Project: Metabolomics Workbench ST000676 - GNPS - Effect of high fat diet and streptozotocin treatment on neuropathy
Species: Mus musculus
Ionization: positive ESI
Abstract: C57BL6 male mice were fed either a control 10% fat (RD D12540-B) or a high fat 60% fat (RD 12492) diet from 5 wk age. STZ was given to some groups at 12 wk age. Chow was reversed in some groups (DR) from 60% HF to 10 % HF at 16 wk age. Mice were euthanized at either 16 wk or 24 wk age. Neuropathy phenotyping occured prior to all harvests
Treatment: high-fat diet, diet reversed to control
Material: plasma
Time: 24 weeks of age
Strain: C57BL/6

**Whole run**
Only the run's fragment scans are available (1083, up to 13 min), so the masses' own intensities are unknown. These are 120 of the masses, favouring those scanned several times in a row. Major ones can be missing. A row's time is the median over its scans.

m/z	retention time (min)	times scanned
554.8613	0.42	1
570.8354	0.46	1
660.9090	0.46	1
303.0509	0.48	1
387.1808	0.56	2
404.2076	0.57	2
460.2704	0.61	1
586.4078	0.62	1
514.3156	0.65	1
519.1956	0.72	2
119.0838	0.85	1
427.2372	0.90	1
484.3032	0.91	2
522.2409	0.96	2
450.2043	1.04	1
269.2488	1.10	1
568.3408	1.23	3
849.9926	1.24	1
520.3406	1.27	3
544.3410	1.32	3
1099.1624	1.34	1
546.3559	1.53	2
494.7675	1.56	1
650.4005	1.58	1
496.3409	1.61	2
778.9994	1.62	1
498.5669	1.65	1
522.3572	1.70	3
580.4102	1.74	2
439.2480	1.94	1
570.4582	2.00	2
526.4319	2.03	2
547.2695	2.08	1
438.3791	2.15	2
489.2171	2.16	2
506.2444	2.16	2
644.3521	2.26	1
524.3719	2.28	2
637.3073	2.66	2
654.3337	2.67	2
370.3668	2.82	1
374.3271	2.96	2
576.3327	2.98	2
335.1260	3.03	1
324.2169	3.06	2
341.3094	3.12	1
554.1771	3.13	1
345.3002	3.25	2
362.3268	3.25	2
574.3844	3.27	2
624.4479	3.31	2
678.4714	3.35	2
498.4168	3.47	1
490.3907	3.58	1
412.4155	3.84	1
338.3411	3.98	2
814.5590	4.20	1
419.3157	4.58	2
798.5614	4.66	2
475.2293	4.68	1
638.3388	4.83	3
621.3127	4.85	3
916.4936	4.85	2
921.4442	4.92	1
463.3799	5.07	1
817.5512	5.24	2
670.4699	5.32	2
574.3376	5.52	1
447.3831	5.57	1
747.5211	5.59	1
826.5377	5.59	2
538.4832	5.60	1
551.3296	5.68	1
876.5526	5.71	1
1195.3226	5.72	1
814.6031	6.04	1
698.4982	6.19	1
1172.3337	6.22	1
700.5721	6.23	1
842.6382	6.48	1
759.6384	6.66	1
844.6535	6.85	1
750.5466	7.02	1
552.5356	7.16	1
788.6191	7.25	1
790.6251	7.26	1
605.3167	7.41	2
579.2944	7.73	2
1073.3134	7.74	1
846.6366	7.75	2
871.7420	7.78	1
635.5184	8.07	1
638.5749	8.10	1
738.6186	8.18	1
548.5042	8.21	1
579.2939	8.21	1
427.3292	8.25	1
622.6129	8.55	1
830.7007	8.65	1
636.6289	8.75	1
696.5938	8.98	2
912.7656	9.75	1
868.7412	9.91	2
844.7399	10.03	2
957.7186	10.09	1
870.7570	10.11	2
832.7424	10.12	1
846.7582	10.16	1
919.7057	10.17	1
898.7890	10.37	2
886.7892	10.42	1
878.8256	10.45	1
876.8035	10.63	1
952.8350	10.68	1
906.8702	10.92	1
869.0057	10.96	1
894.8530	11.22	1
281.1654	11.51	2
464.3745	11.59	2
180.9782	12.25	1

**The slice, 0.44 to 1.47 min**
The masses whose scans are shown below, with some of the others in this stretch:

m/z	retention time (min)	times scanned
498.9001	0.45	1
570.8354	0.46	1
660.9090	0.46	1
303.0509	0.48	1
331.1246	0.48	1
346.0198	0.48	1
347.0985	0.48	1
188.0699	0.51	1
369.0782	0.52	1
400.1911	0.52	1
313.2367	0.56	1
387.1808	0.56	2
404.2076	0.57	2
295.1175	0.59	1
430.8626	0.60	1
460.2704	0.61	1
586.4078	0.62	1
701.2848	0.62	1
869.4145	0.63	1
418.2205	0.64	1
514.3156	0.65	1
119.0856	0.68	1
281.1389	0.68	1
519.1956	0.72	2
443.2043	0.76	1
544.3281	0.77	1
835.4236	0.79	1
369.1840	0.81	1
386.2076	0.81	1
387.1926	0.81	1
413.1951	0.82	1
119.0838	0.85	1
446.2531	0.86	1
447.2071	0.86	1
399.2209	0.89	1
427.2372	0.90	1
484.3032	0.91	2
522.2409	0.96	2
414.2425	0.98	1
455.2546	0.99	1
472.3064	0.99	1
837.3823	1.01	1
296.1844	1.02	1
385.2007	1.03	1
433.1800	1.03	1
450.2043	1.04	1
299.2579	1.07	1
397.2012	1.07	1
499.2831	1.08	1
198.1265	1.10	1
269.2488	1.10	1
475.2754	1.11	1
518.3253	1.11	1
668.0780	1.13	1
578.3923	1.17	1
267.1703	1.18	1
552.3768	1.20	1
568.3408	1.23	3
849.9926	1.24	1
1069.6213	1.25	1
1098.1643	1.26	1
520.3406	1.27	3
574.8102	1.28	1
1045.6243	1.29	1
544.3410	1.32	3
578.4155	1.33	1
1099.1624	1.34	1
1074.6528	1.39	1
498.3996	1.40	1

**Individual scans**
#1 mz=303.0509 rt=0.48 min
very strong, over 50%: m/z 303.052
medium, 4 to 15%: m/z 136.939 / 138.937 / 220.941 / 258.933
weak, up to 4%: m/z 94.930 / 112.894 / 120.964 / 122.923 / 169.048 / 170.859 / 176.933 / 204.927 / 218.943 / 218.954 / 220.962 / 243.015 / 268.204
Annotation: Likely inorganic or metal-containing ion. Confidence 0.80.

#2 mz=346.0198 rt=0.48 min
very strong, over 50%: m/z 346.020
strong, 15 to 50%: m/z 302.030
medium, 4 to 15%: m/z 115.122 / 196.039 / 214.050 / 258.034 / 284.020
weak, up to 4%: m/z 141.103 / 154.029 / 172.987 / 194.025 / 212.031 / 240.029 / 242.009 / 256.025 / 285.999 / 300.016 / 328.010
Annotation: Likely metal adduct ion. Confidence 0.65.

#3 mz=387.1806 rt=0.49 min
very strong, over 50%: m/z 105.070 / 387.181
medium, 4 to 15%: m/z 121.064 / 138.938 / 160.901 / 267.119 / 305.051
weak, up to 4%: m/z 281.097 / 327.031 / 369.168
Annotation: [M+H]+ of C22H26O6; best candidate, uncertain: Cc1ccc(C2OC3COC(c4ccc(C)cc4)OC3C(C(O)CO)O2)cc1. A better scan would help confirm this. Confidence 0.56.
Ranked candidates for C22H26O6 [M+H]+:
- 0.56 Cc1ccc(C2OC3COC(c4ccc(C)cc4)OC3C(C(O)CO)O2)cc1
- 0.04 Cc1ccc(COC2OC3COC(c4ccc(C)cc4)OC3C(O)C2O)cc1
- 0.40 none of these
Assigned peaks:
- 387.181 C22H27O6+ precursor
- 267.119 C21H15+
- 121.064 C8H9O+
- 105.070 C8H9+

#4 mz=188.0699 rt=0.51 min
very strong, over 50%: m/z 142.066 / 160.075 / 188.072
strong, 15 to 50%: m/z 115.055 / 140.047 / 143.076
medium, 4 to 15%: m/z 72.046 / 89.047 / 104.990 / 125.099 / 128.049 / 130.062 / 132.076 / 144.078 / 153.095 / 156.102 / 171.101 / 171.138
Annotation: Tentative composition C11H10NO2+. This spectrum alone may not be enough to confirm it. Confidence 0.72.
Assigned peaks:
- 188.072 C11H10NO2+ precursor
- 160.075 C10H10NO+ (loss of CO)
- 142.066 C10H8N+ (loss of CH2O2)
- 128.049 C9H6N+ (loss of C2H4O2)
- 115.055 C9H7+ (loss of C2H3NO2)

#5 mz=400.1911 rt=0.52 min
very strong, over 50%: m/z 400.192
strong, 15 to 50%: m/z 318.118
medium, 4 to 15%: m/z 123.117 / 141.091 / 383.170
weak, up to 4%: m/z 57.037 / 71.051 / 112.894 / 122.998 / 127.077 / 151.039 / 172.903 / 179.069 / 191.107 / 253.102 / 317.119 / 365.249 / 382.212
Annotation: Low-mass fragments fit 123.117 C9H15+. No confident formula. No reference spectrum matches.

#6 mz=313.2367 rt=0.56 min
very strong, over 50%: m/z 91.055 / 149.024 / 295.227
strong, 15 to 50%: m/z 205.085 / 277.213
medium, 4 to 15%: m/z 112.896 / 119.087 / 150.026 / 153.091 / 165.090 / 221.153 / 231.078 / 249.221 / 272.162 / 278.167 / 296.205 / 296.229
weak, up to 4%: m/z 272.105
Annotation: Losses from the precursor: H2O to 295.227. Low-mass fragments fit 91.055 C7H7+. Possible markers: 91.055 (benzyl or tropylium). No confident formula. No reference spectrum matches.

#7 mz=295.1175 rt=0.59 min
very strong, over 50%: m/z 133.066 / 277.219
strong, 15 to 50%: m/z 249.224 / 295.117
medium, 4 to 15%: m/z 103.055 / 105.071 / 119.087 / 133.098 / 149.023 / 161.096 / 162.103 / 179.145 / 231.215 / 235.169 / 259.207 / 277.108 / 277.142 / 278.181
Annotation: Tentative composition C15H19O6+. A better scan would help confirm this.

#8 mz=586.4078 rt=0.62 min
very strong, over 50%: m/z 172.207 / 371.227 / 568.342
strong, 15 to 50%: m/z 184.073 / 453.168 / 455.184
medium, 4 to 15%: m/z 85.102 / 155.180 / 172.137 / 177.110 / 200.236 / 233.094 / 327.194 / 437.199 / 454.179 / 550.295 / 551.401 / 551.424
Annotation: Low-mass fragments fit 172.207 C11H26N+, 155.180 C11H23+, 85.102 C6H13+. No confident formula. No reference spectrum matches.

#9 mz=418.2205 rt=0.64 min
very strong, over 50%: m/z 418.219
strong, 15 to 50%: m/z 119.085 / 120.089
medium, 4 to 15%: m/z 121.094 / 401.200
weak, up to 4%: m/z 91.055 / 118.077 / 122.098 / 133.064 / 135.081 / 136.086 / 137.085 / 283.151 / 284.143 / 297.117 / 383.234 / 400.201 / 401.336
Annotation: Low-mass fragments fit 135.081 C9H11O+, 119.085 C9H11+. No confident formula. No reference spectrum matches.

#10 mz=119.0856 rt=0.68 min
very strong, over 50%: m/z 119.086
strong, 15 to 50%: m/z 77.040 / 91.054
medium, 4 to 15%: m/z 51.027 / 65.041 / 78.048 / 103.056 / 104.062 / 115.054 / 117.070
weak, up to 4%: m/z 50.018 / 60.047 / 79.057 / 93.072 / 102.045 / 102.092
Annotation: Tentative composition C9H11+. This spectrum alone may not be enough to confirm it.

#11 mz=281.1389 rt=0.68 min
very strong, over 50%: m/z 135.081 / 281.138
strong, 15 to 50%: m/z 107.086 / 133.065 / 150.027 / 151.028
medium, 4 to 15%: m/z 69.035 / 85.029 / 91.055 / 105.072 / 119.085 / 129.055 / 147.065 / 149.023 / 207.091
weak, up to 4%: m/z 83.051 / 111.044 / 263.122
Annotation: C15H21O5+; most likely C15H20O5 as [M+H]+. No structure assigned. Confidence 0.75.
Assigned peaks:
- 281.138 C15H21O5+ precursor
- 149.023 C8H5O3+
- 147.065 C6H11O4+
- 135.081 C9H11O+
- 133.065 C9H9O+
- 129.055 C6H9O3+
- 119.085 C9H11+
- 111.044 C6H7O2+
- 107.086 C8H11+
- 91.055 C7H7+
- 85.029 C4H5O2+

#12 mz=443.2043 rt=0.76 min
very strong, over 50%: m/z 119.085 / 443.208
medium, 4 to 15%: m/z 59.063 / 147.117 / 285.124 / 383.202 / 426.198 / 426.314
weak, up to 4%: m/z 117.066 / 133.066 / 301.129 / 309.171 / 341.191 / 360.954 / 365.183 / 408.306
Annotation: Low-mass fragments fit 147.117 C11H15+, 119.085 C9H11+. No confident formula. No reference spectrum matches.

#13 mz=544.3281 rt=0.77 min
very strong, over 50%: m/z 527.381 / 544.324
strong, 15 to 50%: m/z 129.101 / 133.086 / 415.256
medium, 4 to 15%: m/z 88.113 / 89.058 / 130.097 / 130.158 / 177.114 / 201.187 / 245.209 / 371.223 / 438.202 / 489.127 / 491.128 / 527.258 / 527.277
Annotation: Low-mass fragments fit 133.086 C6H13O3+, 130.158 C8H20N+, 130.097 C5H12N3O+. Possible markers: 133.086 (polyethylene glycol unit). No confident formula. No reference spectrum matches.

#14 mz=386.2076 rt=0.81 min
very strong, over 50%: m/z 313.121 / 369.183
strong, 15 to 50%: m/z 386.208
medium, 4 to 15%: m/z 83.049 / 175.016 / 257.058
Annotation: Tentative composition C19H33NO5P+. Confidence 0.57.
Assigned peaks:
- 386.208 C19H33NO5P+ precursor
- 369.183 C19H30O5P+ (loss of NH3)
- 313.121 C15H22O5P+ (loss of C4H11N)
- 257.058 C11H14O5P+
- 175.016 C6H8O4P+
- 83.049 C5H7O+

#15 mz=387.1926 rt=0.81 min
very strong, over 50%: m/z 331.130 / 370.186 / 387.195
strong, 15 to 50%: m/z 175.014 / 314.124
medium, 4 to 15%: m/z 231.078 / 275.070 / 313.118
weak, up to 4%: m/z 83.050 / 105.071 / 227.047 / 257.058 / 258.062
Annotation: Losses from the precursor: C4H8 to 331.130. Tentative formulas, best first: C21H27N2O5+, score 0.81. The first would be C21H26N2O5 as [M+H]+. If C21H27N2O5+: assigned product ions: 331.130 C17H19N2O5+, 313.118 C17H17N2O4+, 83.050 C5H7O+. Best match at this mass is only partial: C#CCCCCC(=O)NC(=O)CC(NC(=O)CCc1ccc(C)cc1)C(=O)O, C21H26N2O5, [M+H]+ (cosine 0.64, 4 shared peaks).

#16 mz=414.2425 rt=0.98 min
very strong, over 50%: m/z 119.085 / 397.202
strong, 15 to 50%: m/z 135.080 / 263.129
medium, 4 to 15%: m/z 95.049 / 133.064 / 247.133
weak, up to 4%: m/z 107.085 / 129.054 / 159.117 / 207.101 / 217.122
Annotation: Low-mass fragments fit 119.085 C9H11+. Tentative formulas, best first: C20H36N3O4S+, score 0.15. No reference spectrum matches.

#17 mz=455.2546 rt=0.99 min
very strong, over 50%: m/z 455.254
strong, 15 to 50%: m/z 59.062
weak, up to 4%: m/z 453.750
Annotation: Tentative composition C26H35N2O5+. Another ion of the same compound would help confirm this.

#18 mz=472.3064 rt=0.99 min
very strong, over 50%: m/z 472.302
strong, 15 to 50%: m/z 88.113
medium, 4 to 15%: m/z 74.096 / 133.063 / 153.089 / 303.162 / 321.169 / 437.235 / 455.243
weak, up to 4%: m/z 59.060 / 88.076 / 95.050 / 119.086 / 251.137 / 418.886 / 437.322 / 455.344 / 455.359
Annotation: Low-mass fragments fit 119.086 C9H11+, 95.050 C6H7O+, 88.113 C5H14N+, 88.076 C4H10NO+, 74.096 C4H12N+. No confident formula. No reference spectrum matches.

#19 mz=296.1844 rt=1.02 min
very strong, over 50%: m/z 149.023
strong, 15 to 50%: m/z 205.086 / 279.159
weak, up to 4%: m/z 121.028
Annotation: [M+NH4]+ of C16H22O4; probably Dibutyl phthalate, CCCCOC(=O)c1ccccc1C(=O)OCCCC or a near isomer. Confidence 0.90.
Ranked candidates for C16H22O4 [M+NH4]+:
- 0.45 Dibutyl phthalate, CCCCOC(=O)c1ccccc1C(=O)OCCCC
- 0.03 Diisobutyl phthalate, CC(C)COC(=O)c1ccccc1C(=O)OCC(C)C
- 0.52 none of these
Assigned peaks:
- 279.159 C16H23O4+ (loss of NH3)
- 149.023 C8H5O3+

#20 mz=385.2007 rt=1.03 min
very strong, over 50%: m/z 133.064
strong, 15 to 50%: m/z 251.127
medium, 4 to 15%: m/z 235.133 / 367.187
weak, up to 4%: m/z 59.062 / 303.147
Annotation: C23H29O5+; most likely C23H28O5 as [M+H]+. No structure assigned. Confidence 0.86.
Assigned peaks:
- 251.127 C14H19O4+
- 235.133 C14H19O3+
- 133.064 C9H9O+

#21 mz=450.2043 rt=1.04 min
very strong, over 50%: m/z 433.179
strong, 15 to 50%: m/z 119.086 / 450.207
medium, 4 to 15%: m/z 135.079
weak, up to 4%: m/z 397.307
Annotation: Losses from the precursor: NH3 to 433.179. Low-mass fragments fit 119.086 C9H11+. Tentative formulas, best first: C22H29FN3O6+, score 0.14; C22H32N3O5S+, score 0.14. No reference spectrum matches.

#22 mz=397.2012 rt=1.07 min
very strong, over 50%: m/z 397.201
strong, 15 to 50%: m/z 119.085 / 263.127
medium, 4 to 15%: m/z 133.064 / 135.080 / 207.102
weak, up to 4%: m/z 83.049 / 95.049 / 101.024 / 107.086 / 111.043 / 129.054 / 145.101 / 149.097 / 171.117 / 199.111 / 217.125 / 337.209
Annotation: Tentative composition C24H29O5+. Confidence 0.58.
Ranked candidates for C24H30O6 [M+H-H2O]+:
- 0.10 Dimethyldibenzylidene sorbitol, Cc1ccc(C2OC3COC(c4ccc(C)c(C)c4)OC3C(C(O)CO)O2)cc1C
- 0.03 Cc1cc(C)cc(C2OC3COC(c4cc(C)cc(C)c4)OC3C(C(O)CO)O2)c1
- 0.87 none of these
Assigned peaks:
- 397.201 C24H29O5+ precursor
- 263.127 C15H19O4+
- 207.102 C12H15O3+
- 199.111 C14H15O+
- 171.117 C13H15+
- 149.097 C10H13O+
- 145.101 C11H13+
- 135.080 C9H11O+
- 133.064 C9H9O+
- 129.054 C6H9O3+
- 119.085 C9H11+
- 111.043 C6H7O2+
- 107.086 C8H11+
- 101.024 C4H5O3+
- 95.049 C6H7O+
- 83.049 C5H7O+

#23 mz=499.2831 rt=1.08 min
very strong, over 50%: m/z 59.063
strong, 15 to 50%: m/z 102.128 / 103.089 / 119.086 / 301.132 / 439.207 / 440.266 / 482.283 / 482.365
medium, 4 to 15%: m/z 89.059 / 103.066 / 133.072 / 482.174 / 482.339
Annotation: Low-mass fragments fit 119.086 C9H11+, 102.128 C6H16N+, 89.059 C4H9O2+. No confident formula. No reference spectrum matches.

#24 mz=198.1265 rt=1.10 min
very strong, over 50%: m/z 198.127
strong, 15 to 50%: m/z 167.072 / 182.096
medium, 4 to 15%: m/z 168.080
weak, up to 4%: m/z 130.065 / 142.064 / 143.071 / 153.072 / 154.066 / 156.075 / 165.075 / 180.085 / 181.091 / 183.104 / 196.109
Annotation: C14H16N+; most likely C14H15N as [M+H]+. No structure assigned. Confidence 0.83.
Assigned peaks:
- 198.127 C14H16N+ precursor
- 182.096 C13H12N+ (loss of CH4)
- 168.080 C12H10N+ (loss of C2H6)
- 154.066 C11H8N+ (loss of C3H8)
- 142.064 C10H8N+ (loss of C4H8)
- 130.065 C9H8N+ (loss of C5H8)

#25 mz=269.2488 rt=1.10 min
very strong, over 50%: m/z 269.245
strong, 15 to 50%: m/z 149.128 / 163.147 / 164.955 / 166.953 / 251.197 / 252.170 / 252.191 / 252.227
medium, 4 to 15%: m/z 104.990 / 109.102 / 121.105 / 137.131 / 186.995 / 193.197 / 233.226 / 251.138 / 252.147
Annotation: Losses from the precursor: 2 H2O to 233.226. No confident formula. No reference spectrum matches.

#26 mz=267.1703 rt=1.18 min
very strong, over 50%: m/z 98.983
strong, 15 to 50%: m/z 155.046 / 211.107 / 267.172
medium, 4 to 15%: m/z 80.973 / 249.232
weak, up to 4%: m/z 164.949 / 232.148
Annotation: [M+H]+ of C12H27O4P; best candidate, uncertain: Tributyl phosphate, CCCCOP(=O)(OCCCC)OCCCC. A better scan would help confirm this. Confidence 0.70.
Ranked candidates for C12H27O4P [M+H]+:
- 0.70 Tributyl phosphate, CCCCOP(=O)(OCCCC)OCCCC
- 0.30 none of these
Assigned peaks:
- 267.172 C12H28O4P+ precursor
- 155.046 C4H12O4P+
- 98.983 H4O4P+
- 80.973 H2O3P+

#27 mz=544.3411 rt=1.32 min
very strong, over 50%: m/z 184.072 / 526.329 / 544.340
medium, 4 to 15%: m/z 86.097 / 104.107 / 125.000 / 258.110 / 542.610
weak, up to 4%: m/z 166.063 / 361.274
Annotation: Lipid: LPC 20:4 (C28H50NO7P, [M+H]+). Double-bond position and branching are not determined.
Assigned peaks:
- 544.340 C28H51NO7P+ precursor
- 526.329 C28H49NO6P+ (loss of H2O)
- 361.274 C23H37O3+
- 258.110 C8H21NO6P+
- 184.072 C5H15NO4P+
- 166.063 C5H13NO3P+
- 125.000 C2H6O4P+
- 104.107 C5H14NO+
- 86.097 C5H12N+

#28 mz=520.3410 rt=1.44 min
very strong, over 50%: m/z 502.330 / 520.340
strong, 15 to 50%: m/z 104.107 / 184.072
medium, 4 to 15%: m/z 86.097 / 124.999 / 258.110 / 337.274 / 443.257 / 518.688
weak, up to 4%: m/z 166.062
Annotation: [M+H]+ of LPC 18:2, C26H50NO7P (rule-based lipid annotation).
Assigned peaks:
- 520.340 C26H51NO7P+ precursor
- 502.330 C26H49NO6P+ (loss of H2O)
- 443.257 C23H40O6P+
- 337.274 C21H37O3+
- 258.110 C8H21NO6P+
- 184.072 C5H15NO4P+
- 166.062 C5H13NO3P+
- 124.999 C2H6O4P+
- 104.107 C5H14NO+
- 86.097 C5H12N+

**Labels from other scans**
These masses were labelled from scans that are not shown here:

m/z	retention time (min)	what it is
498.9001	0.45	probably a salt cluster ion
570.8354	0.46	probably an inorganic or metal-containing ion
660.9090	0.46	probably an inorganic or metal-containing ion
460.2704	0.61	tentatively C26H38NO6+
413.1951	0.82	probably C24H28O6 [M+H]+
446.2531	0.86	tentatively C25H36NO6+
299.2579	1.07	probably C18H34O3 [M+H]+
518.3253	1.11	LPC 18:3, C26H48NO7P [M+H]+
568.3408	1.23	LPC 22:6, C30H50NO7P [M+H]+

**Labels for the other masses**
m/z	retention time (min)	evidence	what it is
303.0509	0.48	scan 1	probably an inorganic or metal-containing ion
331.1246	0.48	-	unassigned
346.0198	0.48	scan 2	probably a metal adduct ion
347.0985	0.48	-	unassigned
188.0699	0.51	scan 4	tentatively C11H10NO2+
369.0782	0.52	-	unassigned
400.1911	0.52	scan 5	unassigned
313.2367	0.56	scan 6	unassigned
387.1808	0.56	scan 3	tentatively Cc1ccc(C2OC3COC(c4ccc(C)cc4)OC3C(C(O)CO)O2)cc1, C22H26O6 [M+H]+
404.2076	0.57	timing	probably [M+NH4]+ of the molecule that gives 387.1808 (C22H26O6)
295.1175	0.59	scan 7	tentatively C15H19O6+
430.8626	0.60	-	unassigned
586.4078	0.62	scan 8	unassigned
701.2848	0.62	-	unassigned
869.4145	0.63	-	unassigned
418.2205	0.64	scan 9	unassigned
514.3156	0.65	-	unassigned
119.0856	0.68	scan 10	tentatively C9H11+
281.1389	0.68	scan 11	probably C15H20O5 [M+H]+
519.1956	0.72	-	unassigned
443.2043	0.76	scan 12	unassigned
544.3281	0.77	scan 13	unassigned
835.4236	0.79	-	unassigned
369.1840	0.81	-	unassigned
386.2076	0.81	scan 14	tentatively C19H33NO5P+
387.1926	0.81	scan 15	unassigned
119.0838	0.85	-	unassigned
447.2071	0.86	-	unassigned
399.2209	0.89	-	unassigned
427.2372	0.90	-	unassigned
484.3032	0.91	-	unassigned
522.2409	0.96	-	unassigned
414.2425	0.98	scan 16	unassigned
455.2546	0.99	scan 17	tentatively C26H35N2O5+
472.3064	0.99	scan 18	unassigned
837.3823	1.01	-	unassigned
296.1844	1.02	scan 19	likely Dibutyl phthalate or an isomer, C16H22O4 [M+NH4]+, usually a lab contaminant
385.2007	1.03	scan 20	probably C23H28O5 [M+H]+
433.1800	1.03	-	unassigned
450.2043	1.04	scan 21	unassigned
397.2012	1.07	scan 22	tentatively C24H29O5+
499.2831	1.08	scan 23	unassigned
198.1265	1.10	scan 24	probably C14H15N [M+H]+
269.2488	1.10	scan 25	unassigned
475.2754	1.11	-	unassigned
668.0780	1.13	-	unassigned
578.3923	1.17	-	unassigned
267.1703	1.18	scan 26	tentatively Tributyl phosphate, C12H27O4P [M+H]+, usually a lab contaminant
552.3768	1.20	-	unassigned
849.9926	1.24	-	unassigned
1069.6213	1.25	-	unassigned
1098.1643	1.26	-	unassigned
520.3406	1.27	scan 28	LPC 18:2, C26H50NO7P [M+H]+
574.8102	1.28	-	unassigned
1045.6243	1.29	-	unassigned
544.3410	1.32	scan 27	LPC 20:4, C28H50NO7P [M+H]+
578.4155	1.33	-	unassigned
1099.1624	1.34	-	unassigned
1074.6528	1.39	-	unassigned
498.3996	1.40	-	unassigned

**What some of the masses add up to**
- At 0.56 min, 2 masses probably come from one molecule, tentatively Cc1ccc(C2OC3COC(c4ccc(C)cc4)OC3C(C(O)CO)O2)cc1 (C22H26O6): 387.1808 [M+H]+ and 404.2076 [M+NH4]+.